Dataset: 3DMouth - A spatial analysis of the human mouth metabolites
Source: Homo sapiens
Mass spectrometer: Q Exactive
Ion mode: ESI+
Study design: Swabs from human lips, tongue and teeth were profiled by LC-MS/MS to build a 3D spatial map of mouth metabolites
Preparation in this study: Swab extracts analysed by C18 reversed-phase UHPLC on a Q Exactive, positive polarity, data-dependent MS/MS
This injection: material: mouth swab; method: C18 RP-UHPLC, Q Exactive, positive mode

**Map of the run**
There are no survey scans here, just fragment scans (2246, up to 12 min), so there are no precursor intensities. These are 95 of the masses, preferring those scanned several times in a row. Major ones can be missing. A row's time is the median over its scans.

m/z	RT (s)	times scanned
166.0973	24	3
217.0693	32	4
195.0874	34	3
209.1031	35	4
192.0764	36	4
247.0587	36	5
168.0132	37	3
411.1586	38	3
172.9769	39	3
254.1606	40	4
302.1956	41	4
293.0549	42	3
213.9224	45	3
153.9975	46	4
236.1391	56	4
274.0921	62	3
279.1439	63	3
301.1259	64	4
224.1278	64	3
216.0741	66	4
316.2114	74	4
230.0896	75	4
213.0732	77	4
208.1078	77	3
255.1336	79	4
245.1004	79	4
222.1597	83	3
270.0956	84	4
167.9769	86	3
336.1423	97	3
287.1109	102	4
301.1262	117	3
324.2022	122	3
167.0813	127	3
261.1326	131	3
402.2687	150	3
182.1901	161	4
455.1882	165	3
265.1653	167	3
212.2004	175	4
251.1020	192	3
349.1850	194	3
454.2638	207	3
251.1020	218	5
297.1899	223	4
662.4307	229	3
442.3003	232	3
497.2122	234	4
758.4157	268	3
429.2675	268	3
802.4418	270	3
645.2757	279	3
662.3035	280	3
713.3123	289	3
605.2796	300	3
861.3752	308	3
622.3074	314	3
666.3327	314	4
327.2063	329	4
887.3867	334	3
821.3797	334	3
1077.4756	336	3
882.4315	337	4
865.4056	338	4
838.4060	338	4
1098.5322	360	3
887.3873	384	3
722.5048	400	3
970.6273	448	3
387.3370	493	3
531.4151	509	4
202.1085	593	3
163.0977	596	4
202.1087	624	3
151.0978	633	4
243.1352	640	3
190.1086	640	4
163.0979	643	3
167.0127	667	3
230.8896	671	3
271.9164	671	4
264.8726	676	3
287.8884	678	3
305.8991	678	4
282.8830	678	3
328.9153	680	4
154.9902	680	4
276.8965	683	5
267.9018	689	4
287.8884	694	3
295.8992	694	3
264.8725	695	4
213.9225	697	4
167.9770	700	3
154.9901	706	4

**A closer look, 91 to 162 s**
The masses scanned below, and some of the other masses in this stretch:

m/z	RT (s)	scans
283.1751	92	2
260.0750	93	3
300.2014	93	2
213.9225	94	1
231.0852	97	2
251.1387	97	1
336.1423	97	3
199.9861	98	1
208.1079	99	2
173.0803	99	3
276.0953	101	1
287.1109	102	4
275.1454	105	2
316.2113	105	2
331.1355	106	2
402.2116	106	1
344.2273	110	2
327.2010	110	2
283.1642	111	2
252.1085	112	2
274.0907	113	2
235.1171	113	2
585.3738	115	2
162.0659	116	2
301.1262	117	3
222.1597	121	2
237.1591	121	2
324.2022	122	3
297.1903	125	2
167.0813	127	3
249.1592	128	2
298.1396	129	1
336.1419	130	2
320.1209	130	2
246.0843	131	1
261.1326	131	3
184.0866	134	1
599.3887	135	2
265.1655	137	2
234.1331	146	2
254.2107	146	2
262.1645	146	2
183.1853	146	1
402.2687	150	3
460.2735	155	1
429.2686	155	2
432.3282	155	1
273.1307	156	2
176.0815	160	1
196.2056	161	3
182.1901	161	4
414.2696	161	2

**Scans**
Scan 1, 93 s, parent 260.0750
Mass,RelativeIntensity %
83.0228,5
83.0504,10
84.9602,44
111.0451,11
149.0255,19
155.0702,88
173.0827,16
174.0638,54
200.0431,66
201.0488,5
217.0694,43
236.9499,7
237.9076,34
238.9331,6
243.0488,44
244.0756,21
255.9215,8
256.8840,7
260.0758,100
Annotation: C9H11N5NaO3+; most likely C9H11N5O3 as [M+Na]+. No structure assigned. Confidence 0.76.
Fragment ions:
m/z 83.0504 C5H7O+
m/z 111.0451 C6H7O2+
m/z 173.0827 C9H9N4+
m/z 200.0431 C8H7N3NaO2+
m/z 217.0694 C8H10N4NaO2+
m/z 243.0488 C9H8N4NaO3+
m/z 260.0758 C9H11N5NaO3+ precursor

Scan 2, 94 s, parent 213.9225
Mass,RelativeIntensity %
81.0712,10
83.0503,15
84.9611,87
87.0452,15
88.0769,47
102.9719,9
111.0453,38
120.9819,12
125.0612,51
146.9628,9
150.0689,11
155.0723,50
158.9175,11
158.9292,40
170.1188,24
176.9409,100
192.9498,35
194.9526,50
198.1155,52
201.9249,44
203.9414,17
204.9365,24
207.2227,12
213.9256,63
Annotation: Likely inorganic or metal-containing ion. Confidence 0.80.

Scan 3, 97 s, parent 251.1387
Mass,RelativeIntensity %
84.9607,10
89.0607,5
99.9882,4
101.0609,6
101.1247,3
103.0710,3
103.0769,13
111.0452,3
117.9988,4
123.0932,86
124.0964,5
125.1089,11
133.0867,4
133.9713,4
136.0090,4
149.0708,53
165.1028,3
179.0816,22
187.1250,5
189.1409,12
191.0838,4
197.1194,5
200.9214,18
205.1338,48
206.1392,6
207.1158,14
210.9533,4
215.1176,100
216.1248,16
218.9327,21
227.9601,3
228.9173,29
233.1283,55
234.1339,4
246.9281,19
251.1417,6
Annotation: C13H19N2O3+; most likely C13H18N2O3 as [M+H]+. No structure assigned. Confidence 0.89.
Fragment ions:
m/z 101.0609 C5H9O2+
m/z 103.0769 C5H11O2+
m/z 123.0932 C7H11N2+
m/z 125.1089 C7H13N2+
m/z 149.0708 C8H9N2O+
m/z 179.0816 C9H11N2O2+
m/z 187.1250 C12H15N2+
m/z 189.1409 C12H17N2+
m/z 191.0838 C10H11N2O2+
m/z 197.1194 C11H17O3+
m/z 205.1338 C12H17N2O+
m/z 215.1176 C13H15N2O+
m/z 233.1283 C13H17N2O2+
m/z 251.1417 C13H19N2O3+ precursor

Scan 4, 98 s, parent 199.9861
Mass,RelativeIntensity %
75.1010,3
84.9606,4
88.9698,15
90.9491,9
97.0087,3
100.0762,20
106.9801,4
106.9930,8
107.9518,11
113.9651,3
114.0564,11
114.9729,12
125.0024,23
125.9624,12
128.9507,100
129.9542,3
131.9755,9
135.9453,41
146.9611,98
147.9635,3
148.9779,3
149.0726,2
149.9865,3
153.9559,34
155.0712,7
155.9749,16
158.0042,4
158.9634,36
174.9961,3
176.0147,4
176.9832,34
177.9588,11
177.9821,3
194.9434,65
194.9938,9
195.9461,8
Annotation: Likely inorganic or metal-containing ion. Confidence 0.80.

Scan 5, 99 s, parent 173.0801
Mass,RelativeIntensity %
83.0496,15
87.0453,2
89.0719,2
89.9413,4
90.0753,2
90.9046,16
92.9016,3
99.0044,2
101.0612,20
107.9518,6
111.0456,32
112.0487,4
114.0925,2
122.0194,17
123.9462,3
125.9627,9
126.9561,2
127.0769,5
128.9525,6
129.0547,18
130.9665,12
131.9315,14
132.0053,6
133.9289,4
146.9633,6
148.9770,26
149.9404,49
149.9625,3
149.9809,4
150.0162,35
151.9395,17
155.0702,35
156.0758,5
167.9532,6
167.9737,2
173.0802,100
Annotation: The ion is C8H13O4+.

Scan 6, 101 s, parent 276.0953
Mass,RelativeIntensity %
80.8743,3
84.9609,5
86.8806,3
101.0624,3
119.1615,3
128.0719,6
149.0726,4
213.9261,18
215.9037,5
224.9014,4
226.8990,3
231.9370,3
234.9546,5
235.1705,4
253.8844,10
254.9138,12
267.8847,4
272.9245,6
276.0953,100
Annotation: Ion formula probably C11H15N3NaO4+. Another ion of the same compound would help confirm this.

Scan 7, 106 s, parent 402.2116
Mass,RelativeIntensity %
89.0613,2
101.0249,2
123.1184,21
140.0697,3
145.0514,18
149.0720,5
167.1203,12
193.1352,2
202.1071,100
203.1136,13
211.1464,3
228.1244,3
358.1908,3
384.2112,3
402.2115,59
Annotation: C19H32NO8+; most likely C19H31NO8 as [M+H]+. No structure assigned. Confidence 0.95.
Candidates for C19H31NO8 [M+H]+, with the chance of each:
22% CC1(C)CC(OC(=O)CCC(=O)O)CC(C)(C)N1CCOC(=O)CCC(=O)O (in silico)
78% something else
Fragment ions:
m/z 123.1184 C9H15+
m/z 145.0514 C6H9O4+
m/z 202.1071 C9H16NO4+
m/z 402.2115 C19H32NO8+ precursor

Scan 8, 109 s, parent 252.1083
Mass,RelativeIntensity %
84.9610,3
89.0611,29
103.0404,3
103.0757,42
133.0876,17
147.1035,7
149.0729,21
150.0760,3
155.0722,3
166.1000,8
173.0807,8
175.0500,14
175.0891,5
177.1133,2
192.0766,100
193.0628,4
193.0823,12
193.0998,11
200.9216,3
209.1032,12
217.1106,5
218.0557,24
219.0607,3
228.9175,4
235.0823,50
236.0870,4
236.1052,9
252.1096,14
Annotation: C10H14N5O3+; most likely C10H13N5O3 as [M+H]+. No structure assigned. Confidence 0.90.
Fragment ions:
m/z 89.0611 C4H9O2+
m/z 103.0757 C5H11O2+
m/z 149.0729 C8H9N2O+
m/z 173.0807 C9H9N4+
m/z 175.0500 C9H7N2O2+
m/z 192.0766 C9H10N3O2+
m/z 209.1032 C9H13N4O2+
m/z 235.0823 C10H11N4O3+
m/z 252.1096 C10H14N5O3+ precursor

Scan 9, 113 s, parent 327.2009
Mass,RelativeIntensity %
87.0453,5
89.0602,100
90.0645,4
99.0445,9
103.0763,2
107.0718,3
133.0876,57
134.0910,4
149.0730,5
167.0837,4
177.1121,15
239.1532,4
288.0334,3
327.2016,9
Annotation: The ion is C14H31O8+. Confidence 1.00.
Fragment ions:
m/z 87.0453 C4H7O2+
m/z 89.0602 C4H9O2+
m/z 99.0445 C5H7O2+
m/z 177.1121 C8H17O4+
m/z 327.2016 C14H31O8+ precursor

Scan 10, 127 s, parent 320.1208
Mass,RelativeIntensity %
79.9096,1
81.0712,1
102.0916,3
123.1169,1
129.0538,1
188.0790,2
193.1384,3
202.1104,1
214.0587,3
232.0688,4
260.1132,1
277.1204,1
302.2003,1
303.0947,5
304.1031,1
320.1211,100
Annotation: C13H19N3NaO5+; most likely C13H19N3O5 as [M+Na]+. No structure assigned. Confidence 0.92. Class: Benzene and substituted derivatives.
Fragment ions:
m/z 81.0712 C6H9+
m/z 102.0916 C5H12NO+
m/z 123.1169 C9H15+
m/z 188.0790 C8H11N3NaO+
m/z 214.0587 C9H9N3NaO2+
m/z 232.0688 C9H11N3NaO3+
m/z 303.0947 C13H16N2NaO5+
m/z 320.1211 C13H19N3NaO5+ precursor

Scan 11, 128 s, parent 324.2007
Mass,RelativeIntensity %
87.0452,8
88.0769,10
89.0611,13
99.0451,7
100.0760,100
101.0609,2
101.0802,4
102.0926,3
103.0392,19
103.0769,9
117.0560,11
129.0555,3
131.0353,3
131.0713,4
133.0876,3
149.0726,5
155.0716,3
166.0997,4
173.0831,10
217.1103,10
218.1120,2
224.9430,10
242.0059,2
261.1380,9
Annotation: The ion is C14H30NO7+. Confidence 0.95.
Fragment ions:
m/z 87.0452 C4H7O2+
m/z 89.0611 C4H9O2+
m/z 99.0451 C5H7O2+
m/z 103.0392 C4H7O3+
m/z 103.0769 C5H11O2+
m/z 117.0560 C5H9O3+

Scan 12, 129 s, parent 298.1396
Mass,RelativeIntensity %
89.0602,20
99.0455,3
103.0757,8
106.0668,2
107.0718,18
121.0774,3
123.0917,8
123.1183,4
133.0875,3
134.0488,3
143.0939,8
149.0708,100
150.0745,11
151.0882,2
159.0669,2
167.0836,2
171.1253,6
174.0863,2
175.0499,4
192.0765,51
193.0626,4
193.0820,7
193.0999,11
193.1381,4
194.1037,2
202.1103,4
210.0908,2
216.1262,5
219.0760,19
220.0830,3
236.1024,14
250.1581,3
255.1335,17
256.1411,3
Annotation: Appears at about the same time as scan 10, and together they fit one molecule, C13H19N3O5, as [M+Na]+ there and [M+H]+ here. The ion is then C13H20N3O5+.
Fragment ions:
m/z 89.0602 C4H9O2+
m/z 103.0757 C5H11O2+
m/z 107.0718 C4H11O3+
m/z 123.0917 C7H11N2+
m/z 123.1183 C9H15+
m/z 149.0708 C8H9N2O+
m/z 192.0765 C9H10N3O2+
m/z 219.0760 C11H11N2O3+
m/z 236.1024 C11H14N3O3+
m/z 255.1335 C12H19N2O4+

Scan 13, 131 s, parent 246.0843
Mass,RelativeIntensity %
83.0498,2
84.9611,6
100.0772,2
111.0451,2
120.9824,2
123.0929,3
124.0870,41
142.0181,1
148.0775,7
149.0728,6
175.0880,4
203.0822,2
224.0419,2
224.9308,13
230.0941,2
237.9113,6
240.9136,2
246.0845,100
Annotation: The ion is C10H13N3NaO3+. Another ion of the same compound would help confirm this. Confidence 0.98.
Fragment ions:
m/z 83.0498 C5H7O+
m/z 100.0772 C5H10NO+
m/z 111.0451 C6H7O2+
m/z 123.0929 C7H11N2+
m/z 124.0870 C6H10N3+
m/z 148.0775 C9H10NO+
m/z 149.0728 C8H9N2O+
m/z 175.0880 C10H11N2O+
m/z 246.0845 C10H13N3NaO3+ precursor

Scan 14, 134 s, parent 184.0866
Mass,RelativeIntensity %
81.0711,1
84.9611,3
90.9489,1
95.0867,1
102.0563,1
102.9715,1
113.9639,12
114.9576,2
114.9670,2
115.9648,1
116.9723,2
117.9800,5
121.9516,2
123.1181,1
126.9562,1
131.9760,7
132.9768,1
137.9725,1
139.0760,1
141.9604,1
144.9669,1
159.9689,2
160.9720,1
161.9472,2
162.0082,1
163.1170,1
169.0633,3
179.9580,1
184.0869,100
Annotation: Likely inorganic or metal-containing ion. Confidence 0.80.

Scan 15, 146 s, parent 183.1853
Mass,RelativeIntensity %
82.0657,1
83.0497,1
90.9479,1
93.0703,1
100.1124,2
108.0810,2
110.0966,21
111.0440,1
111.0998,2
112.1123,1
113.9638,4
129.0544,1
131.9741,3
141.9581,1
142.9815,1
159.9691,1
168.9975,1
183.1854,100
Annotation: C11H23N2+; most likely C11H22N2 as [M+H]+. No structure assigned. Confidence 0.95.
Fragment ions:
m/z 93.0703 C7H9+
m/z 100.1124 C6H14N+
m/z 110.0966 C7H12N+
m/z 112.1123 C7H14N+
m/z 183.1854 C11H23N2+ precursor

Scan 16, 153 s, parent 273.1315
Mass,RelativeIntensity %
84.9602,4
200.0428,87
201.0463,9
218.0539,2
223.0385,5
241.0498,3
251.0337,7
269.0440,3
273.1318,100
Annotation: C12H18N4NaO2+; most likely C12H18N4O2 as [M+Na]+. No structure assigned. Another ion of the same compound would help confirm this. Confidence 0.91.
Fragment ions:
m/z 200.0428 C8H7N3NaO2+
m/z 273.1318 C12H18N4NaO2+ precursor

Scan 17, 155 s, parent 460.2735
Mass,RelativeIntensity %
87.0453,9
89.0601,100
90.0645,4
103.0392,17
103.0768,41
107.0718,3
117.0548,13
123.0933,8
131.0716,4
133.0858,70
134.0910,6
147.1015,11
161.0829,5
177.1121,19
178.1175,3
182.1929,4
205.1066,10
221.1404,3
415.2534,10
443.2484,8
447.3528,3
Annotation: C19H42NO11+; most likely C19H38O11 as [M+NH4]+. No structure assigned. Confidence 0.98.
Candidates for C19H38O11 [M+NH4]+, with the chance of each:
11% O=C(O)CCOCCOCCOCCOCCOCCOCCOCCOCCO
9% COC(=O)COCCOCCOCCOCCOCCOCCOCCOCCO
80% something else
Fragment ions:
m/z 87.0453 C4H7O2+
m/z 89.0601 C4H9O2+
m/z 103.0392 C4H7O3+
m/z 103.0768 C5H11O2+
m/z 117.0548 C5H9O3+
m/z 147.1015 C7H15O3+
m/z 177.1121 C8H17O4+
m/z 205.1066 C9H17O5+
m/z 415.2534 C18H39O10+
m/z 443.2484 C19H39O11+

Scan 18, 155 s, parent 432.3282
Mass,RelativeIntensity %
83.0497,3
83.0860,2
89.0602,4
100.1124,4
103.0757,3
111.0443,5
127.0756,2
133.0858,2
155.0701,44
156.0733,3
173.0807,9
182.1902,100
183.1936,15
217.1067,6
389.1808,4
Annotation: Ranked ion formulas (unconfirmed): C23H46NO6+ 0.13. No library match.

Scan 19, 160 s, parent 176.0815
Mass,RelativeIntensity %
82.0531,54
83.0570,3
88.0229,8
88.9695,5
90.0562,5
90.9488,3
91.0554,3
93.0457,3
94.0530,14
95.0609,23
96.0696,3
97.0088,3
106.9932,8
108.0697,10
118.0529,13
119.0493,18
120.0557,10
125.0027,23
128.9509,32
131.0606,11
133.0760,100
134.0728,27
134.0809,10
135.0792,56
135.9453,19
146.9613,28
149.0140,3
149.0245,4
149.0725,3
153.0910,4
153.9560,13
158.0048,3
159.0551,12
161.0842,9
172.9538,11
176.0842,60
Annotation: Mass differences fit NH3 to 159.0551, CH3NO to 131.0606. Ranked ion formulas (unconfirmed): C9H10N3O+ 0.90. The first would be C9H9N3O as [M+H]+. Under C9H10N3O+: fragment formulas: 159.0551 C9H7N2O+, 131.0606 C8H7N2+, 120.0557 C6H6N3+, 119.0493 C8H7O+, 95.0609 C5H7N2+. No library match.

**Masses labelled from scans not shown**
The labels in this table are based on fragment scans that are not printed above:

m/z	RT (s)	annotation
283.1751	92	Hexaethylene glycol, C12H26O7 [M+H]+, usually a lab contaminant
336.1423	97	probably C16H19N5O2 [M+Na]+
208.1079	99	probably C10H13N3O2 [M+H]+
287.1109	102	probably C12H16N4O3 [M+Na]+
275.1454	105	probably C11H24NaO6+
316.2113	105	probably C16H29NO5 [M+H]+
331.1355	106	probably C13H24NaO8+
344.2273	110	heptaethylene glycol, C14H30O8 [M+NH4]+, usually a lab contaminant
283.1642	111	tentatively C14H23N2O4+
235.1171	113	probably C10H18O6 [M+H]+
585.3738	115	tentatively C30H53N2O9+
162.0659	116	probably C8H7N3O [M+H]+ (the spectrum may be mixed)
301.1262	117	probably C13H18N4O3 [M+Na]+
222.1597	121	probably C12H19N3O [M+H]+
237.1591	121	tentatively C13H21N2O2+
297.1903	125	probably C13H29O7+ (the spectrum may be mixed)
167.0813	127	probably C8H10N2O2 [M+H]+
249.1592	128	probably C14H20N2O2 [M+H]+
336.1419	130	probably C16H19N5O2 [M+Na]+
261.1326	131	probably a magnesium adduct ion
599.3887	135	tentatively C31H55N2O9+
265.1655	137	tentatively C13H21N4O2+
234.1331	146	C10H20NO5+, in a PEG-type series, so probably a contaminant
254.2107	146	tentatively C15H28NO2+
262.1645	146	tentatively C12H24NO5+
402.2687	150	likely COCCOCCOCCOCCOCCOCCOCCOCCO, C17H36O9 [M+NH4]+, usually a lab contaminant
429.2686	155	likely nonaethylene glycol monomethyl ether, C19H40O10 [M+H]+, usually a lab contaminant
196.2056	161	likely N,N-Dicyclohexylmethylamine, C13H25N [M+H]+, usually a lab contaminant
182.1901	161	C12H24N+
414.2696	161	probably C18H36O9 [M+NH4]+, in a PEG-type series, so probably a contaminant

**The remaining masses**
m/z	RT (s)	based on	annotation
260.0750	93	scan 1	probably C9H11N5O3 [M+Na]+
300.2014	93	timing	probably [M+NH4]+ of the molecule that gives 283.1751 (Hexaethylene glycol), usually a lab contaminant
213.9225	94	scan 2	probably an inorganic or metal-containing ion
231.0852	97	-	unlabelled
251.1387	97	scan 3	probably C13H18N2O3 [M+H]+
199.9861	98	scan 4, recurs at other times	probably an inorganic or metal-containing ion (perhaps background, or a peak's tail)
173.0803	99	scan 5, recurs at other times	probably C8H13O4+ (perhaps background, or a peak's tail)
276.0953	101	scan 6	tentatively C11H15N3NaO4+
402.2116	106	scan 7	probably C19H31NO8 [M+H]+
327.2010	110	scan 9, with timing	probably [M+H]+ of the molecule that gives 344.2273 (heptaethylene glycol), usually a lab contaminant
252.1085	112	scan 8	probably C10H13N5O3 [M+H]+
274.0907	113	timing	probably [M+Na]+ of the molecule that gives 252.1085 (C10H13N5O3)
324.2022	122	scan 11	C14H30NO7+
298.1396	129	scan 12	probably C13H19N3O5 [M+H]+
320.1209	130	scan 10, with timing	probably [M+Na]+ of the molecule that gives 298.1396 (C13H19N3O5)
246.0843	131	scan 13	probably C10H13N3NaO3+
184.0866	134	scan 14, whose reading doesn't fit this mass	unlabelled
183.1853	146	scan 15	probably C11H22N2 [M+H]+
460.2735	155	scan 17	probably C19H38O11 [M+NH4]+
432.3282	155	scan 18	unlabelled
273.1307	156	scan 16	probably C12H18N4O2 [M+Na]+
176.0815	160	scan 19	unlabelled

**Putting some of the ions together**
- At 92 s, 2 masses probably come from one molecule, Hexaethylene glycol (C12H26O7), usually a lab contaminant: 283.1751 [M+H]+ and 300.2014 [M+NH4]+.
- At 110 s, 2 masses probably come from one molecule, heptaethylene glycol (C14H30O8), usually a lab contaminant: 344.2273 [M+NH4]+ and 327.2010 [M+H]+.
- At 112 s, 2 masses probably come from one molecule, C10H13N5O3: 252.1085 [M+H]+ and 274.0907 [M+Na]+.
- At 129 s, 2 masses probably come from one molecule, C13H19N3O5: 298.1396 [M+H]+ and 320.1209 [M+Na]+.